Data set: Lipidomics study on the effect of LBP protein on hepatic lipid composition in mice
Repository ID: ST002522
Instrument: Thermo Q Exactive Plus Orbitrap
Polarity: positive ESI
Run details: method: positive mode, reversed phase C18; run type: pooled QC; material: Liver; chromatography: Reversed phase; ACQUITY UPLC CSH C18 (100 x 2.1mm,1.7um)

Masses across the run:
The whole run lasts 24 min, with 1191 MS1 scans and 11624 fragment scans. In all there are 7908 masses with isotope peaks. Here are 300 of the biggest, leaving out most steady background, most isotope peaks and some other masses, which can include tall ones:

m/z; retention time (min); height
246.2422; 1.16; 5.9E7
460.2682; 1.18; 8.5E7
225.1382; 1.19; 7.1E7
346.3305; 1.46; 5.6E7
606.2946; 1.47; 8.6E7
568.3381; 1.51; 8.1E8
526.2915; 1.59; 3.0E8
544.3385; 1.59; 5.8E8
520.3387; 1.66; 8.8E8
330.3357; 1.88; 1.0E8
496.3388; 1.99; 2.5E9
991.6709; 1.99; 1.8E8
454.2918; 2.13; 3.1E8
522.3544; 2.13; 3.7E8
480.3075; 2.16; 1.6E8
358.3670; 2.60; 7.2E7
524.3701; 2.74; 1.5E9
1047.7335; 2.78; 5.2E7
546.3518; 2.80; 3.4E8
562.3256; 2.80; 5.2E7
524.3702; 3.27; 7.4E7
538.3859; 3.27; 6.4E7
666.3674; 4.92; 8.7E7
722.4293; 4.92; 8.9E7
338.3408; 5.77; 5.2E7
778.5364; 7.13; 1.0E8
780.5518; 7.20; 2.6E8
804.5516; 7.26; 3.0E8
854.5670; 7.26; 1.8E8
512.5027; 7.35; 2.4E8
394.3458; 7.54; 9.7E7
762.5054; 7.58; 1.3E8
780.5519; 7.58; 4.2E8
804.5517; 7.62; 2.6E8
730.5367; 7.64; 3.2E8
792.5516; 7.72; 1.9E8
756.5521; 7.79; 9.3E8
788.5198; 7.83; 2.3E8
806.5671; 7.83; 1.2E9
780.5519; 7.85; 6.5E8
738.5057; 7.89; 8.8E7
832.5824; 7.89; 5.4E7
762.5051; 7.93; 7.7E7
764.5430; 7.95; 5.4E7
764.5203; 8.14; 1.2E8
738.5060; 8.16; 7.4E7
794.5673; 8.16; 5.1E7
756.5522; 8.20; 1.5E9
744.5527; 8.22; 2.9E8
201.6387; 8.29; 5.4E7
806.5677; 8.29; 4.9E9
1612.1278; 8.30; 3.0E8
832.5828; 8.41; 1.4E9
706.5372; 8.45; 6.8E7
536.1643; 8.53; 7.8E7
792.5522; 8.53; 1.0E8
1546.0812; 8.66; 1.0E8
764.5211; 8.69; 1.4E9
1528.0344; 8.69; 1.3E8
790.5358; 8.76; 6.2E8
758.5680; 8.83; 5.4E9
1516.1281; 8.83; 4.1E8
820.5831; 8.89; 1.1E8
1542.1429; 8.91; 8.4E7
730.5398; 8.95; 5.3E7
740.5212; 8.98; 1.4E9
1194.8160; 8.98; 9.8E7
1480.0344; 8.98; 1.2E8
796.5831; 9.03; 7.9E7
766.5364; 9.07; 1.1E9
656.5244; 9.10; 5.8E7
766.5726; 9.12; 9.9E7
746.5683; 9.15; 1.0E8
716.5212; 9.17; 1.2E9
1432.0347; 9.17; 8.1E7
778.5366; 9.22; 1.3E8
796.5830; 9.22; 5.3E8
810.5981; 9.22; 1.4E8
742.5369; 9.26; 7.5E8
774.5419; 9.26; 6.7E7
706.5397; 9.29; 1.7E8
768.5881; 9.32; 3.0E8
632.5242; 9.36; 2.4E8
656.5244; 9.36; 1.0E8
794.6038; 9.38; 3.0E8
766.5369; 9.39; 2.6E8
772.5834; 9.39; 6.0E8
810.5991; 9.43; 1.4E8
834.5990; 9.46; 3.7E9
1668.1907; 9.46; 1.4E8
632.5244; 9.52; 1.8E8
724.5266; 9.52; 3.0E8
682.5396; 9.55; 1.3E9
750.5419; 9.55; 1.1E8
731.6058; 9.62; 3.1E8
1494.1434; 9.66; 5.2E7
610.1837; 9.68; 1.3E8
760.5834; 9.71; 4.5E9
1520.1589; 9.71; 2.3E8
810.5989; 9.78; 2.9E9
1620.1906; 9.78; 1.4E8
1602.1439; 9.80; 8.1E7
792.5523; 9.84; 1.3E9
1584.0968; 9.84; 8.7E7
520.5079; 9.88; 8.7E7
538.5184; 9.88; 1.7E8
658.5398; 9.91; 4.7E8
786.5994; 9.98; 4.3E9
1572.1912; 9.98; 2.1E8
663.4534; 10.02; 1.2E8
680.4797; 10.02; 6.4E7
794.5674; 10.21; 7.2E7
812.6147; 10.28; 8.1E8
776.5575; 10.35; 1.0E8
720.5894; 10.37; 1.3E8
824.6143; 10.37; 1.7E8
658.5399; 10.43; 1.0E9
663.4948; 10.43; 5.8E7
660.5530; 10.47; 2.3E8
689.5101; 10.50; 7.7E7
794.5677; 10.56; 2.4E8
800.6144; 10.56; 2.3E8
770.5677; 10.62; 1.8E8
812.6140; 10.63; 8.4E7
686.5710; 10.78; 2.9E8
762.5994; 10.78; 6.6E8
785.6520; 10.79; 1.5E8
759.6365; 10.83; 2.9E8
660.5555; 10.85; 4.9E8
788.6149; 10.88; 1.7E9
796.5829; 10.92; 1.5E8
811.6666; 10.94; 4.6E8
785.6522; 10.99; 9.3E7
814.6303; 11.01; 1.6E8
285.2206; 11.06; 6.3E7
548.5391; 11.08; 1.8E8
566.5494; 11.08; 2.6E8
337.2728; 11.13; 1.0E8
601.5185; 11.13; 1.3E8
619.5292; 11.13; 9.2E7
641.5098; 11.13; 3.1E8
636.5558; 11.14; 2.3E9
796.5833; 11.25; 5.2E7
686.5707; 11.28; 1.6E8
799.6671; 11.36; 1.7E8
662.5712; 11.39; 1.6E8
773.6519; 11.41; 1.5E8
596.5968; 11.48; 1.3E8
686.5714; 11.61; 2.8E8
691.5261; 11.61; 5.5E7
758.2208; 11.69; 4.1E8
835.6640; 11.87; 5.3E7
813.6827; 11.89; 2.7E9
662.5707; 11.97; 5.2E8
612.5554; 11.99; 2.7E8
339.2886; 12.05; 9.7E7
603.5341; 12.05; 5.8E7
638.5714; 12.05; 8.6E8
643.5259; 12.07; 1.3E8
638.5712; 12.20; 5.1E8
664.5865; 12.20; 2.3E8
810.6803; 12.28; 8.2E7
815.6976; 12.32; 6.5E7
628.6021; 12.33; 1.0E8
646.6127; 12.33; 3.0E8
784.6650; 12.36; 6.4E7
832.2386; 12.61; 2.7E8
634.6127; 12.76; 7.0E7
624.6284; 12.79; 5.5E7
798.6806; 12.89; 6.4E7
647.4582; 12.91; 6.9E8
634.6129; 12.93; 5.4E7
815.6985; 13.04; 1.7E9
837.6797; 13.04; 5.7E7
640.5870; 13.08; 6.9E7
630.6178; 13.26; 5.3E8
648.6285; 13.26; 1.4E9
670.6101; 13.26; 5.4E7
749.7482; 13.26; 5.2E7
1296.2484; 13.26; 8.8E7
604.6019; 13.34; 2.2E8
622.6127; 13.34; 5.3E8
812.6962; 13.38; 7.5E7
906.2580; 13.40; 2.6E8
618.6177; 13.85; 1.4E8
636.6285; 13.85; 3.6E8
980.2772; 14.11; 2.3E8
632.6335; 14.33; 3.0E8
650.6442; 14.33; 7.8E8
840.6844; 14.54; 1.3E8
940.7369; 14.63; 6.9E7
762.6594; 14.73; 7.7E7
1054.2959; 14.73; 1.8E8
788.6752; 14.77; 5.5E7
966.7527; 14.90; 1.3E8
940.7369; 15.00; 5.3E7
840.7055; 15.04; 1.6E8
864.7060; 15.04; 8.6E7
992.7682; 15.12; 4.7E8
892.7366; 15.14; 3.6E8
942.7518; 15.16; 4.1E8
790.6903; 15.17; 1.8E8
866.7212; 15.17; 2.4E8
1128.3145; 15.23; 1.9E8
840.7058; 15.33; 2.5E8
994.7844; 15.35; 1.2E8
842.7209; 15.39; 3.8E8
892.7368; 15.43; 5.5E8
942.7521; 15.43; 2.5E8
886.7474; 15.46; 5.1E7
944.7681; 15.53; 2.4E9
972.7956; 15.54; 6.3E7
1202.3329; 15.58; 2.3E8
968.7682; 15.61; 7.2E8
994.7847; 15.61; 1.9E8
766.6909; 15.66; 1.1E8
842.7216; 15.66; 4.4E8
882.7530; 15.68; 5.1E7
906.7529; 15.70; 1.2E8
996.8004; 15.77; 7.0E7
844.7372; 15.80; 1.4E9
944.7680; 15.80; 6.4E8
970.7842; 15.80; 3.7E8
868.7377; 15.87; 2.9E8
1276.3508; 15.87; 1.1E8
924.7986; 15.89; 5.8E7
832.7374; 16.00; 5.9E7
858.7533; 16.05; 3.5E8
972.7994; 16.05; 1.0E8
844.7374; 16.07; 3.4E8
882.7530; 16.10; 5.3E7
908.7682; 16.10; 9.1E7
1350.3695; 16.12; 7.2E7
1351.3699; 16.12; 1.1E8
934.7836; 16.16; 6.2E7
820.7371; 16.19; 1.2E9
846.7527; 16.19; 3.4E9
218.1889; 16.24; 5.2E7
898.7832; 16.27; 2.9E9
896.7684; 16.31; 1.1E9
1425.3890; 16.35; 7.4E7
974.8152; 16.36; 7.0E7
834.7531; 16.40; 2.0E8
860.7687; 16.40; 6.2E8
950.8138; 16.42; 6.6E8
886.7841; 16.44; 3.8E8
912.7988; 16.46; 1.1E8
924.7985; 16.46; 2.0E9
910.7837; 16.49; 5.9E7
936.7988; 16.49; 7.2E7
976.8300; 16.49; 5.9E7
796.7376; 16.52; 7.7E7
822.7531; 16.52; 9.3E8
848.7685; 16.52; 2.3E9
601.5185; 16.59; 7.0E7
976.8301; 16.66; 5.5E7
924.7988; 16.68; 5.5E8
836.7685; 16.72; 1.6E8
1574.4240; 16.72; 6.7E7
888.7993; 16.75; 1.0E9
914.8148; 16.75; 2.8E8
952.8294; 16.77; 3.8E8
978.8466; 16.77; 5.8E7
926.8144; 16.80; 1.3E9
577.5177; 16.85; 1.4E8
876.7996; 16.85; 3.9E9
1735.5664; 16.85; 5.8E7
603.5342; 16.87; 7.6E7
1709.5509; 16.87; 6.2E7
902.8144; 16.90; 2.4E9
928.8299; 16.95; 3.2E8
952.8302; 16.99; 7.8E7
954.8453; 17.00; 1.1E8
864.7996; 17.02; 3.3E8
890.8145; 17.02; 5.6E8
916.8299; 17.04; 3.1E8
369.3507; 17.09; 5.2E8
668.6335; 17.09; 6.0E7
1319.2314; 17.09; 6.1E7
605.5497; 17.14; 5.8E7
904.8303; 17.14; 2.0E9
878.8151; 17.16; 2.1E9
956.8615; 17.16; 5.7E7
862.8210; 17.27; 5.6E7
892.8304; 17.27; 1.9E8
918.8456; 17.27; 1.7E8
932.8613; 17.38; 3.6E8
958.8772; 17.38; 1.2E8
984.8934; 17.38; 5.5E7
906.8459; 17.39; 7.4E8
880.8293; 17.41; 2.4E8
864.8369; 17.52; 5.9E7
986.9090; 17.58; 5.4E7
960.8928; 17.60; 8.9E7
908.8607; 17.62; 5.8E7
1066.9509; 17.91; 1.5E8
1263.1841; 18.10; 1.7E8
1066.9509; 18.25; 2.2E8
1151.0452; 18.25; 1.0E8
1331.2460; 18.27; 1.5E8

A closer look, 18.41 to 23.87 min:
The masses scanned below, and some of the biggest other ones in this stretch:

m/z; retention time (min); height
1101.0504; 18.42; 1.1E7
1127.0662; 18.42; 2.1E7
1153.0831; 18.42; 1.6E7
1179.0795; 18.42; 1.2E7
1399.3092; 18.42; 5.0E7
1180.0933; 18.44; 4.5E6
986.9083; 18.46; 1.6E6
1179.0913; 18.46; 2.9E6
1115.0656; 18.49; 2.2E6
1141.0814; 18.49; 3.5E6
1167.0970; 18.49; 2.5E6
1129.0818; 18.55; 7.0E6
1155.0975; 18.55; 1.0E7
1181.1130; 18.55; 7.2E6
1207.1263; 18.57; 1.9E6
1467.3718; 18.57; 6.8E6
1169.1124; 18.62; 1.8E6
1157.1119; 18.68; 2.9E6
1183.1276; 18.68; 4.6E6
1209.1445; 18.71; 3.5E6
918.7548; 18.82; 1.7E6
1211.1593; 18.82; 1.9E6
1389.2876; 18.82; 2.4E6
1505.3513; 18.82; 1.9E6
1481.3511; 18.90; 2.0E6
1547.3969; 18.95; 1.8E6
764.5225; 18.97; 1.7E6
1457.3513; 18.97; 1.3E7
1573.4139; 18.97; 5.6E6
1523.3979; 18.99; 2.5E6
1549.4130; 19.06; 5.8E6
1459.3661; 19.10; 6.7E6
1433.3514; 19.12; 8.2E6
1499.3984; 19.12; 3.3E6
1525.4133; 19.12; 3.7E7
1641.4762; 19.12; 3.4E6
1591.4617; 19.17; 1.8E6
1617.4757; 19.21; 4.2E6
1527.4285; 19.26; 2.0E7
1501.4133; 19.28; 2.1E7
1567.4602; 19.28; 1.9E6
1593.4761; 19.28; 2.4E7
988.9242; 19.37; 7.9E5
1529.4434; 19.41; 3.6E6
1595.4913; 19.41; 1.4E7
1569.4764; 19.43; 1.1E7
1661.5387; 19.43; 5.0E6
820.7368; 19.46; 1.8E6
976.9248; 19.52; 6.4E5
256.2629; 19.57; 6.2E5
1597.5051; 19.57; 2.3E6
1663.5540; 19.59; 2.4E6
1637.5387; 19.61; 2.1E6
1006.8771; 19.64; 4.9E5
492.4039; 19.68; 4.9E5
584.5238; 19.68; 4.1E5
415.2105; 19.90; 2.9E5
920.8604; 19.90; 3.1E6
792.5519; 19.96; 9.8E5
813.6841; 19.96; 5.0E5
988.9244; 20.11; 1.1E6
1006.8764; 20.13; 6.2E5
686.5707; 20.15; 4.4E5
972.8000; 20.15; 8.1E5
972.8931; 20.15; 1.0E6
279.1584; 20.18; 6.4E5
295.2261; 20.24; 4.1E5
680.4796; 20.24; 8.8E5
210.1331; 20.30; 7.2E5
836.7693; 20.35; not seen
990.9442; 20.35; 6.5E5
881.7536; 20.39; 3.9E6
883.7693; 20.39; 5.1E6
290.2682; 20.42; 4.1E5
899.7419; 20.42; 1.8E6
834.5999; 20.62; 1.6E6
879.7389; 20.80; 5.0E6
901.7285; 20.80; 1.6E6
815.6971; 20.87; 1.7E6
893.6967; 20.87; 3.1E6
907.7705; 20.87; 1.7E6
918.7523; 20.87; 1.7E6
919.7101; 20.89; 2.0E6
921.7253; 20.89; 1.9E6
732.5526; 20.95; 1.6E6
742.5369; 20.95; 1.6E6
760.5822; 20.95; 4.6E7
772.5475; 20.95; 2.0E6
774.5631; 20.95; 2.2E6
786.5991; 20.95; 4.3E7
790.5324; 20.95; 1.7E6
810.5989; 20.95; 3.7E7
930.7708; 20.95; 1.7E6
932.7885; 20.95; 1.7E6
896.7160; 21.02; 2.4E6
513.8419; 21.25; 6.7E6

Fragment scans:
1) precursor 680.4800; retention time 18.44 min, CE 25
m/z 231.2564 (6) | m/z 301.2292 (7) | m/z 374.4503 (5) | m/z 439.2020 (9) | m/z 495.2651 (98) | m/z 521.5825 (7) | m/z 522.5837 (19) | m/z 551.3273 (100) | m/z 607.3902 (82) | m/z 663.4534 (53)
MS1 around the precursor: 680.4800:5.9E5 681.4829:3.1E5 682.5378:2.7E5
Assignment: Likely Tris(2,4-di-tert-butylphenyl)phosphate, CC(C)(C)c1ccc(OP(=O)(Oc2ccc(C(C)(C)C)cc2C(C)(C)C)Oc2ccc(C(C)(C)C)cc2C(C)(C)C)c(C(C)(C)C)c1 or a close isomer (C42H63O4P, [M+NH4]+). Likely class: Organic phosphoric acids and derivatives.
Chance of each structure for C42H63O4P [M+NH4]+:
Tris(2,4-di-tert-butylphenyl)phosphate, CC(C)(C)c1ccc(OP(=O)(Oc2ccc(C(C)(C)C)cc2C(C)(C)C)Oc2ccc(C(C)(C)C)cc2C(C)(C)C)c(C(C)(C)C)c1, p=36%
tris(3,5-ditert-butylphenyl) phosphate, CC(C)(C)c1cc(OP(=O)(Oc2cc(C(C)(C)C)cc(C(C)(C)C)c2)Oc2cc(C(C)(C)C)cc(C(C)(C)C)c2)cc(C(C)(C)C)c1, p=4%
none of these, p=60%
Assigned peaks:
495.2651 = C30H40O4P+
551.3273 = C34H48O4P+
607.3902 = C38H56O4P+ loss of C4H11N
663.4534 = C42H64O4P+ loss of NH3

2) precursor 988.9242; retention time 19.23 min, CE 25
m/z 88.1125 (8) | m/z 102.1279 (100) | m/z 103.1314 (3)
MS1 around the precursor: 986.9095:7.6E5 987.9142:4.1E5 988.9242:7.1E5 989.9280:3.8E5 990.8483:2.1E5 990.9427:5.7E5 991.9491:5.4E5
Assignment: Tentative composition C63H122NO6+.

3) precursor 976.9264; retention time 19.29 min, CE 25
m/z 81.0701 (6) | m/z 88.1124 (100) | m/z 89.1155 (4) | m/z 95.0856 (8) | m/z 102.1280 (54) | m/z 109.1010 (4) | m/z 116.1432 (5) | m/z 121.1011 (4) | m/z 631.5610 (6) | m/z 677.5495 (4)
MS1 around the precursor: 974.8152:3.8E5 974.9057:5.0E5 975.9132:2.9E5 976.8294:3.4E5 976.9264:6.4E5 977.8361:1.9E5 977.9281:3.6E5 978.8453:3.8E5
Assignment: Tentative composition C62H122NO6+. The call may need more than this one scan.
Assigned peaks:
81.0701 = C6H9+
95.0856 = C7H11+
109.1010 = C8H13+

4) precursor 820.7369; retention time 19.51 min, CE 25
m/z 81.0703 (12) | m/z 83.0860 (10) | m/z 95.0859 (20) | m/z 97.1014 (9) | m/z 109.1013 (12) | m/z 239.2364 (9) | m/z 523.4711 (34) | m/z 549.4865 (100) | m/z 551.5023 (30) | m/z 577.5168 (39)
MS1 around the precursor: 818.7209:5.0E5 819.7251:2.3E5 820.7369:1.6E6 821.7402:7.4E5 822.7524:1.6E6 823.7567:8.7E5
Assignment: Composition C51H98NO6+; not identified further.

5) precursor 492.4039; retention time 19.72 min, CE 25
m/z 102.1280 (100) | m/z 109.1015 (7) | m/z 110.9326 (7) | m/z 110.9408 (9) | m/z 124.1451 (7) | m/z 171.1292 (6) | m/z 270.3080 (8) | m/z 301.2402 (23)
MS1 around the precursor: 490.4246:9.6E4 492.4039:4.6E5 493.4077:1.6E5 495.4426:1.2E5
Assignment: Tentative composition C30H54NO4+. This scan alone may not settle the call.
Assigned peaks:
102.1280 = C6H16N+
109.1015 = C8H13+
301.2402 = C20H31NO+•

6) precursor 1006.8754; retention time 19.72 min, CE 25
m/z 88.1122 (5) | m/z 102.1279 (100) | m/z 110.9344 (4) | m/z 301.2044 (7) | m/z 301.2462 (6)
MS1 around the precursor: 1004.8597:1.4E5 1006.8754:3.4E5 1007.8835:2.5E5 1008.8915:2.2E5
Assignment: Tentative composition C63H117NNaO6+. This ion alone may not settle the call.
Assigned peaks:
88.1122 = C5H14N+
102.1279 = C6H16N+

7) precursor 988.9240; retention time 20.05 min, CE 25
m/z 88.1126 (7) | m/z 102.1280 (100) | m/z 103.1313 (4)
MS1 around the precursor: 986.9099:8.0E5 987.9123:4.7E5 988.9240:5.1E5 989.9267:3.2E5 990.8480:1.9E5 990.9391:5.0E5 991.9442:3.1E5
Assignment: Tentative composition C63H122NO6+.

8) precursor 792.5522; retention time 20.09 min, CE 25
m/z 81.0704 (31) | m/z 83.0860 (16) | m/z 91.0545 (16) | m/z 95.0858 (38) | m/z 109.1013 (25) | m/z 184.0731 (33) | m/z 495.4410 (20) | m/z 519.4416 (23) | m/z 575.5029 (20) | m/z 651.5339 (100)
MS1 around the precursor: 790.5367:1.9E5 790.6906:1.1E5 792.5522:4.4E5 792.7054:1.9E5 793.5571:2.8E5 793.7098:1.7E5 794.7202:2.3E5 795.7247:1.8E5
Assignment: Composition C45H79NO8P+; not identified further. Likely class: Glycerophospholipids.
Assigned peaks:
81.0704 = C6H9+
83.0860 = C6H11+
91.0545 = C7H7+
95.0858 = C7H11+
109.1013 = C8H13+
184.0731 = C5H15NO4P+
495.4410 = C31H59O4+
519.4416 = C33H59O4+
575.5029 = C37H67O4+

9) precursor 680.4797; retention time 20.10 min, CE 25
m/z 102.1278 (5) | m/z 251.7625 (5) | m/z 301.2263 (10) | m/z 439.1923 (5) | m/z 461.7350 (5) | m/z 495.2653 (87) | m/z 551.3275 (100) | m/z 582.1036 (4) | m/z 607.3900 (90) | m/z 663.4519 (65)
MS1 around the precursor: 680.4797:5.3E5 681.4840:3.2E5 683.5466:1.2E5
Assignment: Likely Tris(2,4-di-tert-butylphenyl)phosphate, CC(C)(C)c1ccc(OP(=O)(Oc2ccc(C(C)(C)C)cc2C(C)(C)C)Oc2ccc(C(C)(C)C)cc2C(C)(C)C)c(C(C)(C)C)c1 or a close isomer (C42H63O4P, [M+NH4]+). Likely class: Organic phosphoric acids and derivatives.
Chance of each structure for C42H63O4P [M+NH4]+:
Tris(2,4-di-tert-butylphenyl)phosphate, CC(C)(C)c1ccc(OP(=O)(Oc2ccc(C(C)(C)C)cc2C(C)(C)C)Oc2ccc(C(C)(C)C)cc2C(C)(C)C)c(C(C)(C)C)c1, p=36%
tris(3,5-ditert-butylphenyl) phosphate, CC(C)(C)c1cc(OP(=O)(Oc2cc(C(C)(C)C)cc(C(C)(C)C)c2)Oc2cc(C(C)(C)C)cc(C(C)(C)C)c2)cc(C(C)(C)C)c1, p=4%
none of these, p=60%
Assigned peaks:
495.2653 = C30H40O4P+
551.3275 = C34H48O4P+
607.3900 = C38H56O4P+ loss of C4H11N

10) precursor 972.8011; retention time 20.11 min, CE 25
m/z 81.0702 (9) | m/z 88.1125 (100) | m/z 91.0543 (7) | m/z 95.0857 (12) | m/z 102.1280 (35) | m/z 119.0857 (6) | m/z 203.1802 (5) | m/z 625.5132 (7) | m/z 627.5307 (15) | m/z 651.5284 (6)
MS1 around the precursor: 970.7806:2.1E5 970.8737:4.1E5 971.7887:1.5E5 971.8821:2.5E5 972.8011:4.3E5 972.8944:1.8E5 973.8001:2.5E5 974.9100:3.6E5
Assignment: Tentative composition C63H106NO6+.
Assigned peaks:
81.0702 = C6H9+
91.0543 = C7H7+
95.0857 = C7H11+
119.0857 = C9H11+
203.1802 = C15H23+

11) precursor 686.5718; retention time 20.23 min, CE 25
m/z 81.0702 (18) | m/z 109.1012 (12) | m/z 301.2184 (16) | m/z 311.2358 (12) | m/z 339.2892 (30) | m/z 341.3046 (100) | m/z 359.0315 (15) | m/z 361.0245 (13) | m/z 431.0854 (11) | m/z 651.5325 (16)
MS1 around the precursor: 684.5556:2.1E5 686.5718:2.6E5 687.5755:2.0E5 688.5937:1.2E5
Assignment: Tentative composition C43H76NO5+.
Assigned peaks:
81.0702 = C6H9+
109.1012 = C8H13+
339.2892 = C21H39O3+
341.3046 = C21H41O3+

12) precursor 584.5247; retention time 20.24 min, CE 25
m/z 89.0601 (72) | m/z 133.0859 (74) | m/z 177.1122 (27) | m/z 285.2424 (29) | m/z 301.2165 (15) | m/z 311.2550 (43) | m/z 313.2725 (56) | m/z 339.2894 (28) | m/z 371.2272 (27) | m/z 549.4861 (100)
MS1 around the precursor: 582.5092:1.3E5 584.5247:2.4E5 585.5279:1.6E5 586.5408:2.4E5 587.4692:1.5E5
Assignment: The ion is best explained as C35H70NO5+.
Assigned peaks:
285.2424 = C17H33O3+
301.2165 = C20H29O2+
339.2894 = C21H39O3+

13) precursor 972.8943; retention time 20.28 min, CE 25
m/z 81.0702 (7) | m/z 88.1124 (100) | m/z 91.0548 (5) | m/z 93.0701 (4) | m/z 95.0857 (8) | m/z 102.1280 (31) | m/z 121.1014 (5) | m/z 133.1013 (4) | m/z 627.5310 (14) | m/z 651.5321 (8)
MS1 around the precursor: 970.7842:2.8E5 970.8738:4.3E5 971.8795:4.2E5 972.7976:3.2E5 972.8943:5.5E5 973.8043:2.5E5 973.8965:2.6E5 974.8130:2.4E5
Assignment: Tentative composition C62H118NO6+. The call may need more than this one scan.
Assigned peaks:
81.0702 = C6H9+
91.0548 = C7H7+
93.0701 = C7H9+
95.0857 = C7H11+
121.1014 = C9H13+
133.1013 = C10H13+

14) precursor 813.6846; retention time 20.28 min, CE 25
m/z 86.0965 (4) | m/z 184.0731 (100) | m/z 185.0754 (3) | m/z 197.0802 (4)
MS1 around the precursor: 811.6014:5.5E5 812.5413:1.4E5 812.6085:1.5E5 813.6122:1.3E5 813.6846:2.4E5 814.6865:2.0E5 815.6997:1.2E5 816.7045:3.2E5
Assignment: Fragments are those of a sphingomyelin. Mass fits SM 42:2;O2, C47H93N2O6P, as [M+H]+.
Assigned peaks:
184.0731 = C5H15NO4P+

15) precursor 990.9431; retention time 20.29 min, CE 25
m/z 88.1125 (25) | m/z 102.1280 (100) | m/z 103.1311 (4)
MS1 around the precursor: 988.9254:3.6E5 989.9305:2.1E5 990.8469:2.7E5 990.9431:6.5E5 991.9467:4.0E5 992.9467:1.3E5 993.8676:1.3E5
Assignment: Tentative composition C63H124NO6+. This scan alone may not settle the call.

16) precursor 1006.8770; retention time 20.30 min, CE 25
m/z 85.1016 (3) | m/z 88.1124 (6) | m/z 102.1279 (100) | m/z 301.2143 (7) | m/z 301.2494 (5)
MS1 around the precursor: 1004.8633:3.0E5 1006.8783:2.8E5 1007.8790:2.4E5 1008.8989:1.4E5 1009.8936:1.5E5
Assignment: Tentative composition C63H117NNaO6+. This ion alone may not settle the call.
Assigned peaks:
88.1124 = C5H14N+
102.1279 = C6H16N+
301.2143 = C18H30NaO2+

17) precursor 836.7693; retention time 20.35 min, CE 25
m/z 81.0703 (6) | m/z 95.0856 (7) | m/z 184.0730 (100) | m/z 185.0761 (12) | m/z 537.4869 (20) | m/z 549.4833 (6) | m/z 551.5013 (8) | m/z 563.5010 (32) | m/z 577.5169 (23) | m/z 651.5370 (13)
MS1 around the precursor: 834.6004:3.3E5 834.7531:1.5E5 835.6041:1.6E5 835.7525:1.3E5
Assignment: [M+NH4]+ of TG 49:1, C52H98O6 (rule-based lipid annotation).
Assigned peaks:
81.0703 = C6H9+
95.0856 = C7H11+
537.4869 = C34H65O4+

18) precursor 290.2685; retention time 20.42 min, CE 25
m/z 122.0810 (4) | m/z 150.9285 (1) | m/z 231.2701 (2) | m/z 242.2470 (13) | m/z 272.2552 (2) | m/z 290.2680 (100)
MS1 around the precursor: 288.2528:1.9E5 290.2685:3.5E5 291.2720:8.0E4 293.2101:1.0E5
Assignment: Tentative composition C16H36NO3+.

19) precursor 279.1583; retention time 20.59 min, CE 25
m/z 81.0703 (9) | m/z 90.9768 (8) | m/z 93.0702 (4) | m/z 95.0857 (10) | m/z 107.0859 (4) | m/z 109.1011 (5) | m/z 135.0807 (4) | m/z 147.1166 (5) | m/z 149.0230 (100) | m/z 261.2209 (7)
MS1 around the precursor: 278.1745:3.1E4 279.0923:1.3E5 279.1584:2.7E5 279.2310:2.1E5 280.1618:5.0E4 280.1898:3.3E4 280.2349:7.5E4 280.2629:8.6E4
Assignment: C16H23O4+; most likely C16H22O4 as [M+H]+. No structure assigned. Likely class: Benzene and substituted derivatives. The spectrum may be mixed.
Assigned peaks:
81.0703 = C6H9+
93.0702 = C7H9+
95.0857 = C7H11+
107.0859 = C8H11+
109.1011 = C8H13+
135.0807 = C9H11O+
147.1166 = C11H15+
149.0230 = C8H5O3+

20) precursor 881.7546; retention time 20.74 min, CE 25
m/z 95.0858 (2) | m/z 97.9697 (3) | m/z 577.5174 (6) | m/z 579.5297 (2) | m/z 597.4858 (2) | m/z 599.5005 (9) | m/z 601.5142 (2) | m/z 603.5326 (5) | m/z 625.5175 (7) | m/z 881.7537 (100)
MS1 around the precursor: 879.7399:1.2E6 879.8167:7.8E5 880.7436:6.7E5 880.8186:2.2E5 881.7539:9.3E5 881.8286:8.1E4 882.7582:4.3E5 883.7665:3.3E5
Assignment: C55H102NaO6+; most likely C55H102O6 as [M+Na]+. No structure assigned. Likely class: Glycerolipids.
Assigned peaks:
95.0858 = C7H11+
577.5174 = C35H70NaO4+
597.4858 = C37H66NaO4+
599.5005 = C37H68NaO4+
603.5326 = C37H72NaO4+
625.5175 = C39H70NaO4+
881.7537 = C55H102NaO6+ precursor

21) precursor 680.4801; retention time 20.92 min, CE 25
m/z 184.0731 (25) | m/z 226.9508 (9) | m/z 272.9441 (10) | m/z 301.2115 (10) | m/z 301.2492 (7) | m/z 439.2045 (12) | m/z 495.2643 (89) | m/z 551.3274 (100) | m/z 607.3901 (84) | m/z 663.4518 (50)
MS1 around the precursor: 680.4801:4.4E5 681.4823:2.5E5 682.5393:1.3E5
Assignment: Composition C42H67NO4P+; not identified further. This ion alone may not settle the call.
Assigned peaks:
184.0731 = C5H15NO4P+
439.2045 = C26H32O4P+
551.3274 = C34H48O4P+
607.3901 = C38H56O4P+ loss of C4H11N

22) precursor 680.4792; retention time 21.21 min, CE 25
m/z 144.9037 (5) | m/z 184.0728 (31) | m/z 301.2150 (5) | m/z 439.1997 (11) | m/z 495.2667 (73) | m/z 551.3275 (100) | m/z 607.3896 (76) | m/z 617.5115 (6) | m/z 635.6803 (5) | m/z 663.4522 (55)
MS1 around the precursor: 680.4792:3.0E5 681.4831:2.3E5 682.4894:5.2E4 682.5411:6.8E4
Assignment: Composition C42H67NO4P+; not identified further. Likely class: Organic phosphoric acids and derivatives.
Assigned peaks:
184.0728 = C5H15NO4P+
495.2667 = C30H40O4P+
551.3275 = C34H48O4P+
663.4522 = C42H64O4P+ loss of NH3

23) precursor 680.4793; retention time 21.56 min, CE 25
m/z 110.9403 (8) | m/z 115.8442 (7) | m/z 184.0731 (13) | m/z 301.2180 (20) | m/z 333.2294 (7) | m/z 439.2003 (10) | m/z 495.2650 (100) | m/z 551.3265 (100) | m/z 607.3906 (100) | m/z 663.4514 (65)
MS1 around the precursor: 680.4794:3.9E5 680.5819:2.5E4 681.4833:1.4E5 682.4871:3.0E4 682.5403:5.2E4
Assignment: Composition C42H67NO4P+; not identified further. This ion alone may not settle the call.
Assigned peaks:
184.0731 = C5H15NO4P+
495.2650 = C30H40O4P+
607.3906 = C38H56O4P+ loss of C4H11N

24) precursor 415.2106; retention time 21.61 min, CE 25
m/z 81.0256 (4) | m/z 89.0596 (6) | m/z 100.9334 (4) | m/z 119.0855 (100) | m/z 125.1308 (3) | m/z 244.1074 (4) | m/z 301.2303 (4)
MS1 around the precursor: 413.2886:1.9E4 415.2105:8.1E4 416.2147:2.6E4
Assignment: Tentative composition C24H31O6+.
Assigned peaks:
119.0855 = C9H11+

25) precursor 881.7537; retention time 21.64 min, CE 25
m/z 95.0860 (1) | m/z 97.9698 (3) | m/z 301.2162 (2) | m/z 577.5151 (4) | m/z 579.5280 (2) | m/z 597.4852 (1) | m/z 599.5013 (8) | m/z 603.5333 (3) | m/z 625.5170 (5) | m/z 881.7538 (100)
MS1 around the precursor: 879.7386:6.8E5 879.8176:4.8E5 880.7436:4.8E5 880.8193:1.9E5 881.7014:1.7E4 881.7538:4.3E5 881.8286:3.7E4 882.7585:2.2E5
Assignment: C55H102NaO6+; most likely C55H102O6 as [M+Na]+. No structure assigned. Likely class: Glycerolipids.
Assigned peaks:
95.0860 = C7H11+
301.2162 = C20H29O2+
597.4852 = C37H66NaO4+
599.5013 = C37H68NaO4+
625.5170 = C39H70NaO4+
881.7538 = C55H102NaO6+ precursor

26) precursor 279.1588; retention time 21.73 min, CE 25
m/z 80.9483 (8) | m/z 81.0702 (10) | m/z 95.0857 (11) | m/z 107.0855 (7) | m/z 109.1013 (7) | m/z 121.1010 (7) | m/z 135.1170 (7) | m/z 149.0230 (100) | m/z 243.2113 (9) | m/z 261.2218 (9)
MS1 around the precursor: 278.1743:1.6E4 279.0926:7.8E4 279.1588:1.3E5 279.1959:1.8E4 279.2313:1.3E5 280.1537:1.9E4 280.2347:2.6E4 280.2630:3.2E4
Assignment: C16H23O4+; most likely C16H22O4 as [M+H]+. No structure assigned. Likely class: Benzene and substituted derivatives. The spectrum may be mixed.
Assigned peaks:
81.0702 = C6H9+
95.0857 = C7H11+
107.0855 = C8H11+
109.1013 = C8H13+
121.1010 = C9H13+
135.1170 = C10H15+
149.0230 = C8H5O3+

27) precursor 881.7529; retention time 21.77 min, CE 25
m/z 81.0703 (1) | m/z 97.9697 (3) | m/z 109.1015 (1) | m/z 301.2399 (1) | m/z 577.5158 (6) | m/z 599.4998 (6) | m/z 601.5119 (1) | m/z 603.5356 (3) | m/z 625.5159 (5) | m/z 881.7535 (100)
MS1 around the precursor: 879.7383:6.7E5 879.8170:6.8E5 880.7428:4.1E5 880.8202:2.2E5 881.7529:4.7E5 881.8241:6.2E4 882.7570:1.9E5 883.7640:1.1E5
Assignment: Low-mass fragments fit 109.1015 C8H13+, 81.0703 C6H9+.

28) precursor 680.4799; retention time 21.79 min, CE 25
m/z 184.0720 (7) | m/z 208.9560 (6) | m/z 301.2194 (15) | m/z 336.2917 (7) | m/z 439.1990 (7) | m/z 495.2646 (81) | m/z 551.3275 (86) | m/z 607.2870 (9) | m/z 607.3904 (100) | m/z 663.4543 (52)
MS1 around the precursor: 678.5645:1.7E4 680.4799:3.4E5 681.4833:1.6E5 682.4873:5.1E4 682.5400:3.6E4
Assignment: Likely Tris(2,4-di-tert-butylphenyl)phosphate, CC(C)(C)c1ccc(OP(=O)(Oc2ccc(C(C)(C)C)cc2C(C)(C)C)Oc2ccc(C(C)(C)C)cc2C(C)(C)C)c(C(C)(C)C)c1 or a close isomer (C42H63O4P, [M+NH4]+). Likely class: Organic phosphoric acids and derivatives.
Chance of each structure for C42H63O4P [M+NH4]+:
Tris(2,4-di-tert-butylphenyl)phosphate, CC(C)(C)c1ccc(OP(=O)(Oc2ccc(C(C)(C)C)cc2C(C)(C)C)Oc2ccc(C(C)(C)C)cc2C(C)(C)C)c(C(C)(C)C)c1, p=36%
tris(3,5-ditert-butylphenyl) phosphate, CC(C)(C)c1cc(OP(=O)(Oc2cc(C(C)(C)C)cc(C(C)(C)C)c2)Oc2cc(C(C)(C)C)cc(C(C)(C)C)c2)cc(C(C)(C)C)c1, p=4%
none of these, p=60%
Assigned peaks:
551.3275 = C34H48O4P+
607.3904 = C38H56O4P+ loss of C4H11N
663.4543 = C42H64O4P+ loss of NH3

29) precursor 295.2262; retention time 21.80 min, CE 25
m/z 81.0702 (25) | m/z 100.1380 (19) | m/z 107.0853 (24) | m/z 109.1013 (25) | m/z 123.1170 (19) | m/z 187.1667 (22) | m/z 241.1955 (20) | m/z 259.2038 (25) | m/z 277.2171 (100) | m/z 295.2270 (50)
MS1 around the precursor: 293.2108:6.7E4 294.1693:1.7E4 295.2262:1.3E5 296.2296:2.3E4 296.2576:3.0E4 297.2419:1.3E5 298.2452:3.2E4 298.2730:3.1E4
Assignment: Composition C18H31O3+; not identified further.
Assigned peaks:
81.0702 = C6H9+
107.0853 = C8H11+
109.1013 = C8H13+
123.1170 = C9H15+
241.1955 = C18H25+ loss of 3 H2O
277.2171 = C18H29O2+ loss of H2O
295.2270 = C18H31O3+ precursor

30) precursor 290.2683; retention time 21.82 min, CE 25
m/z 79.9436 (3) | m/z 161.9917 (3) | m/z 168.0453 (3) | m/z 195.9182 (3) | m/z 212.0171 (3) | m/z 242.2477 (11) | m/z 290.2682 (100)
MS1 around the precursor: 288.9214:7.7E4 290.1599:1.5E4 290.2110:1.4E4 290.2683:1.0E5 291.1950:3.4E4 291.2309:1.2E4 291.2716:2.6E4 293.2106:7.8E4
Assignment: Tentative composition C16H36NO3+.

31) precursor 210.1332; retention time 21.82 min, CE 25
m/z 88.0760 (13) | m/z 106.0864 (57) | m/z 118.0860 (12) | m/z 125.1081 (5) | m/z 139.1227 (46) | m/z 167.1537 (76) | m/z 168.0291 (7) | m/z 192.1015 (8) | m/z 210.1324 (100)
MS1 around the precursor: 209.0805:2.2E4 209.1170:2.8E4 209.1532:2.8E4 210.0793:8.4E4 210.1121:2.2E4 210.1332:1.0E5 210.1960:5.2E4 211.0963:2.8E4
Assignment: Low-mass fragments fit 139.1227 C8H15N2+, 118.0860 C5H12NO2+, 106.0864 C4H12NO2+, 88.0760 C4H10NO+. The spectrum may be mixed.

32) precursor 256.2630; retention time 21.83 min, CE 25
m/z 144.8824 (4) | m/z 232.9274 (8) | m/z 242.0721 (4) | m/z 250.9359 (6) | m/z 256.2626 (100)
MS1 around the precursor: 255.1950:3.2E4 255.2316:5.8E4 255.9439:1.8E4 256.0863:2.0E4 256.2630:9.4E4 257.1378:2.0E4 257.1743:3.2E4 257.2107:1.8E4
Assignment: Tentative composition C16H34NO+.

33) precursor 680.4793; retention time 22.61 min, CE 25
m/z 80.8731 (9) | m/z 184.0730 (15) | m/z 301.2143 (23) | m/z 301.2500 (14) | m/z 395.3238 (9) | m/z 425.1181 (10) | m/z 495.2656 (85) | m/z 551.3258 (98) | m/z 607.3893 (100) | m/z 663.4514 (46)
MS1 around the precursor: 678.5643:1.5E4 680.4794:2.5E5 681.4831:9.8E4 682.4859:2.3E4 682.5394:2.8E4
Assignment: Composition C42H67NO4P+; not identified further. This ion alone may not settle the call.

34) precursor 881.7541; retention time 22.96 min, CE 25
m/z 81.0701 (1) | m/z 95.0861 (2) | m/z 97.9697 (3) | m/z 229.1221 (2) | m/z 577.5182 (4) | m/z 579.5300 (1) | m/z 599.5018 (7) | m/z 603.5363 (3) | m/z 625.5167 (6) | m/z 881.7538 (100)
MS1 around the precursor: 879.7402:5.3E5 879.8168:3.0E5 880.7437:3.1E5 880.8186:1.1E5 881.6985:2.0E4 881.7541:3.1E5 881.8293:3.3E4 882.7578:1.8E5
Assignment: C55H102NaO6+; most likely C55H102O6 as [M+Na]+. No structure assigned. Likely class: Glycerolipids.
Assigned peaks:
81.0701 = C6H9+
95.0861 = C7H11+
229.1221 = C15H17O2+
599.5018 = C37H68NaO4+
625.5167 = C39H70NaO4+
881.7538 = C55H102NaO6+ precursor

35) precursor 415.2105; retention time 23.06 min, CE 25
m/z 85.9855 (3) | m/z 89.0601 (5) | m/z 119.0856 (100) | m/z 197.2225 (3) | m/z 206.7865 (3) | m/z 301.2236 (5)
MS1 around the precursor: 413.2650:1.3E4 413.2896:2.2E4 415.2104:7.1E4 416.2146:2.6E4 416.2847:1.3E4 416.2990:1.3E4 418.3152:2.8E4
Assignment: Tentative composition C24H31O6+.
Chance of each structure for C24H30O6 [M+H]+:
Dimethyldibenzylidene sorbitol, Cc1ccc(C2OC3COC(c4ccc(C)c(C)c4)OC3C(C(O)CO)O2)cc1C, p=22%
CCc1ccc(C2OC3COC(c4ccc(CC)cc4)OC3C(C(O)CO)O2)cc1, p=7%
none of these, p=71%
Assigned peaks:
119.0856 = C9H11+

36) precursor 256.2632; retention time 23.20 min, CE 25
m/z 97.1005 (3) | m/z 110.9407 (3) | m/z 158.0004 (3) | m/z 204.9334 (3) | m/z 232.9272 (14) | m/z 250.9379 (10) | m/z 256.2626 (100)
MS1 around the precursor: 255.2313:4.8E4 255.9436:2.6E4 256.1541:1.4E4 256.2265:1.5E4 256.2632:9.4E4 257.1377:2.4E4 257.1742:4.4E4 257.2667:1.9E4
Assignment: Tentative composition C16H34NO+. The call may need more than this one scan.

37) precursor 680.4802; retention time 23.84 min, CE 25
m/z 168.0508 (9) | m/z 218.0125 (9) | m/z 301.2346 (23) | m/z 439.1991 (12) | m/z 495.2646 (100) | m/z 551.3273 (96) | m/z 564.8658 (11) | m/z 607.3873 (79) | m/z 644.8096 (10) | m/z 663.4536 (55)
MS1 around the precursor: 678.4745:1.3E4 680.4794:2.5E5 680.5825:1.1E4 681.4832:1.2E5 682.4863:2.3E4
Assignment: Composition C42H67NO4P+; not identified further. This ion alone may not settle the call.

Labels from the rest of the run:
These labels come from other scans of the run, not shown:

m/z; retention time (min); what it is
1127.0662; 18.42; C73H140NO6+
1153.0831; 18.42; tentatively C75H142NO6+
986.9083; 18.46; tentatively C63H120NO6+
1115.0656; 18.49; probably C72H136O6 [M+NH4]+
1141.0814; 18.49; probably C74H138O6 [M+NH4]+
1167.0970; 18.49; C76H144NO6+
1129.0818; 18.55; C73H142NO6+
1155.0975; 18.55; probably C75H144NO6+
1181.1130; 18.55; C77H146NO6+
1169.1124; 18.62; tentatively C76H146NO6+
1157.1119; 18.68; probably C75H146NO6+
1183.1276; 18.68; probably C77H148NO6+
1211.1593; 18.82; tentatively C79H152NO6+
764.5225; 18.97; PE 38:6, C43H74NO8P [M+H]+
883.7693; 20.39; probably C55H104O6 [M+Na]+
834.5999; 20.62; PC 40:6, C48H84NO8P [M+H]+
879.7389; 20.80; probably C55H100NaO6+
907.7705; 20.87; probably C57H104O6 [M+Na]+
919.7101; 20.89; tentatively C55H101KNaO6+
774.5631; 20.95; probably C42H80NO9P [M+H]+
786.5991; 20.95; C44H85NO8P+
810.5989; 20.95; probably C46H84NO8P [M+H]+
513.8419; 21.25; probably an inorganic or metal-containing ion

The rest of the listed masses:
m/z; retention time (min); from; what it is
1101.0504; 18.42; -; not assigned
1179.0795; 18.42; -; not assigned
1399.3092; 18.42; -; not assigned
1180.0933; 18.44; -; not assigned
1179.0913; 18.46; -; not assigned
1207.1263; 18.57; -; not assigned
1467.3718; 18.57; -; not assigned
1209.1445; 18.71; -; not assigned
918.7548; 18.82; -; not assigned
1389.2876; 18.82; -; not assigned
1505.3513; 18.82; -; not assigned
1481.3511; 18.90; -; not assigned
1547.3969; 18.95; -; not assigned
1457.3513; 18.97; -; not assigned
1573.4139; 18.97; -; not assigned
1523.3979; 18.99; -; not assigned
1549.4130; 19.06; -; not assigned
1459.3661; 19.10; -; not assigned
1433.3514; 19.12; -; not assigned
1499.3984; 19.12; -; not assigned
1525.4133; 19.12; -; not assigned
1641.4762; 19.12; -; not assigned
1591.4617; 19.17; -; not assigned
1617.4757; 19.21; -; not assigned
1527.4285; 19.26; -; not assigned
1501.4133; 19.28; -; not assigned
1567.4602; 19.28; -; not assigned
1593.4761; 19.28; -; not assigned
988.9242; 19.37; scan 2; tentatively C63H122NO6+
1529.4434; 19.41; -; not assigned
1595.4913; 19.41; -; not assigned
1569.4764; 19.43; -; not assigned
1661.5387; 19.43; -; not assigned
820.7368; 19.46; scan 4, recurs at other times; probably C51H98NO6+ (perhaps background, or a peak's tail)
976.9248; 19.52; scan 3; tentatively C62H122NO6+
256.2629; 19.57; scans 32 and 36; tentatively C16H34NO+
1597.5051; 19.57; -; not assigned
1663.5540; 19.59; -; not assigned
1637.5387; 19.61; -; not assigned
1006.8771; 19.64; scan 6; tentatively C63H117NNaO6+
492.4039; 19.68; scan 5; tentatively C30H54NO4+
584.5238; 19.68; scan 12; C35H70NO5+
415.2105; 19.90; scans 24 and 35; tentatively C24H31O6+
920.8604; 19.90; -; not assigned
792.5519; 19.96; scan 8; C45H79NO8P+
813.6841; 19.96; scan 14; SM 42:2;O2, C47H93N2O6P [M+H]+
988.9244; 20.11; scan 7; tentatively C63H122NO6+
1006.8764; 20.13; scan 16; tentatively C63H117NNaO6+
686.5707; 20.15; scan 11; tentatively C43H76NO5+
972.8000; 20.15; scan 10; tentatively C63H106NO6+
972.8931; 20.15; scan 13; tentatively C62H118NO6+
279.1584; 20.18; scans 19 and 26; probably C16H22O4 [M+H]+ (the spectrum may be mixed)
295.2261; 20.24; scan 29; C18H31O3+
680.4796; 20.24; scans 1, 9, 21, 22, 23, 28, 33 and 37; likely Tris(2,4-di-tert-butylphenyl)phosphate or an isomer, C42H63O4P [M+NH4]+, usually a lab contaminant
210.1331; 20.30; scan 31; not assigned
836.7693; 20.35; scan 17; TG 49:1, C52H98O6 [M+NH4]+ (not in the survey scan, so doubtful)
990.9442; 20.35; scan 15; tentatively C63H124NO6+
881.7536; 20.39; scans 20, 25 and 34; probably C55H102O6 [M+Na]+
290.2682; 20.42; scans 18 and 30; tentatively C16H36NO3+
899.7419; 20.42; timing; probably [M+K]+ of the molecule that gives 883.7693 (C55H104O6)
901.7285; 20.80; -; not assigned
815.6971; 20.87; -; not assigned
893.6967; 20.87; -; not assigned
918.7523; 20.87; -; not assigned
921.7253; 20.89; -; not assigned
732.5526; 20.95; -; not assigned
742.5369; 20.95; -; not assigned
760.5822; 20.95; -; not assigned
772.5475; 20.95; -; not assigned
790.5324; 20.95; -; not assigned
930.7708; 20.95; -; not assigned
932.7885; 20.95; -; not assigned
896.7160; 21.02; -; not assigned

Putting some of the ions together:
- At 20.39 min, 2 masses probably come from one molecule, C55H104O6: 883.7693 [M+Na]+ and 899.7419 [M+K]+.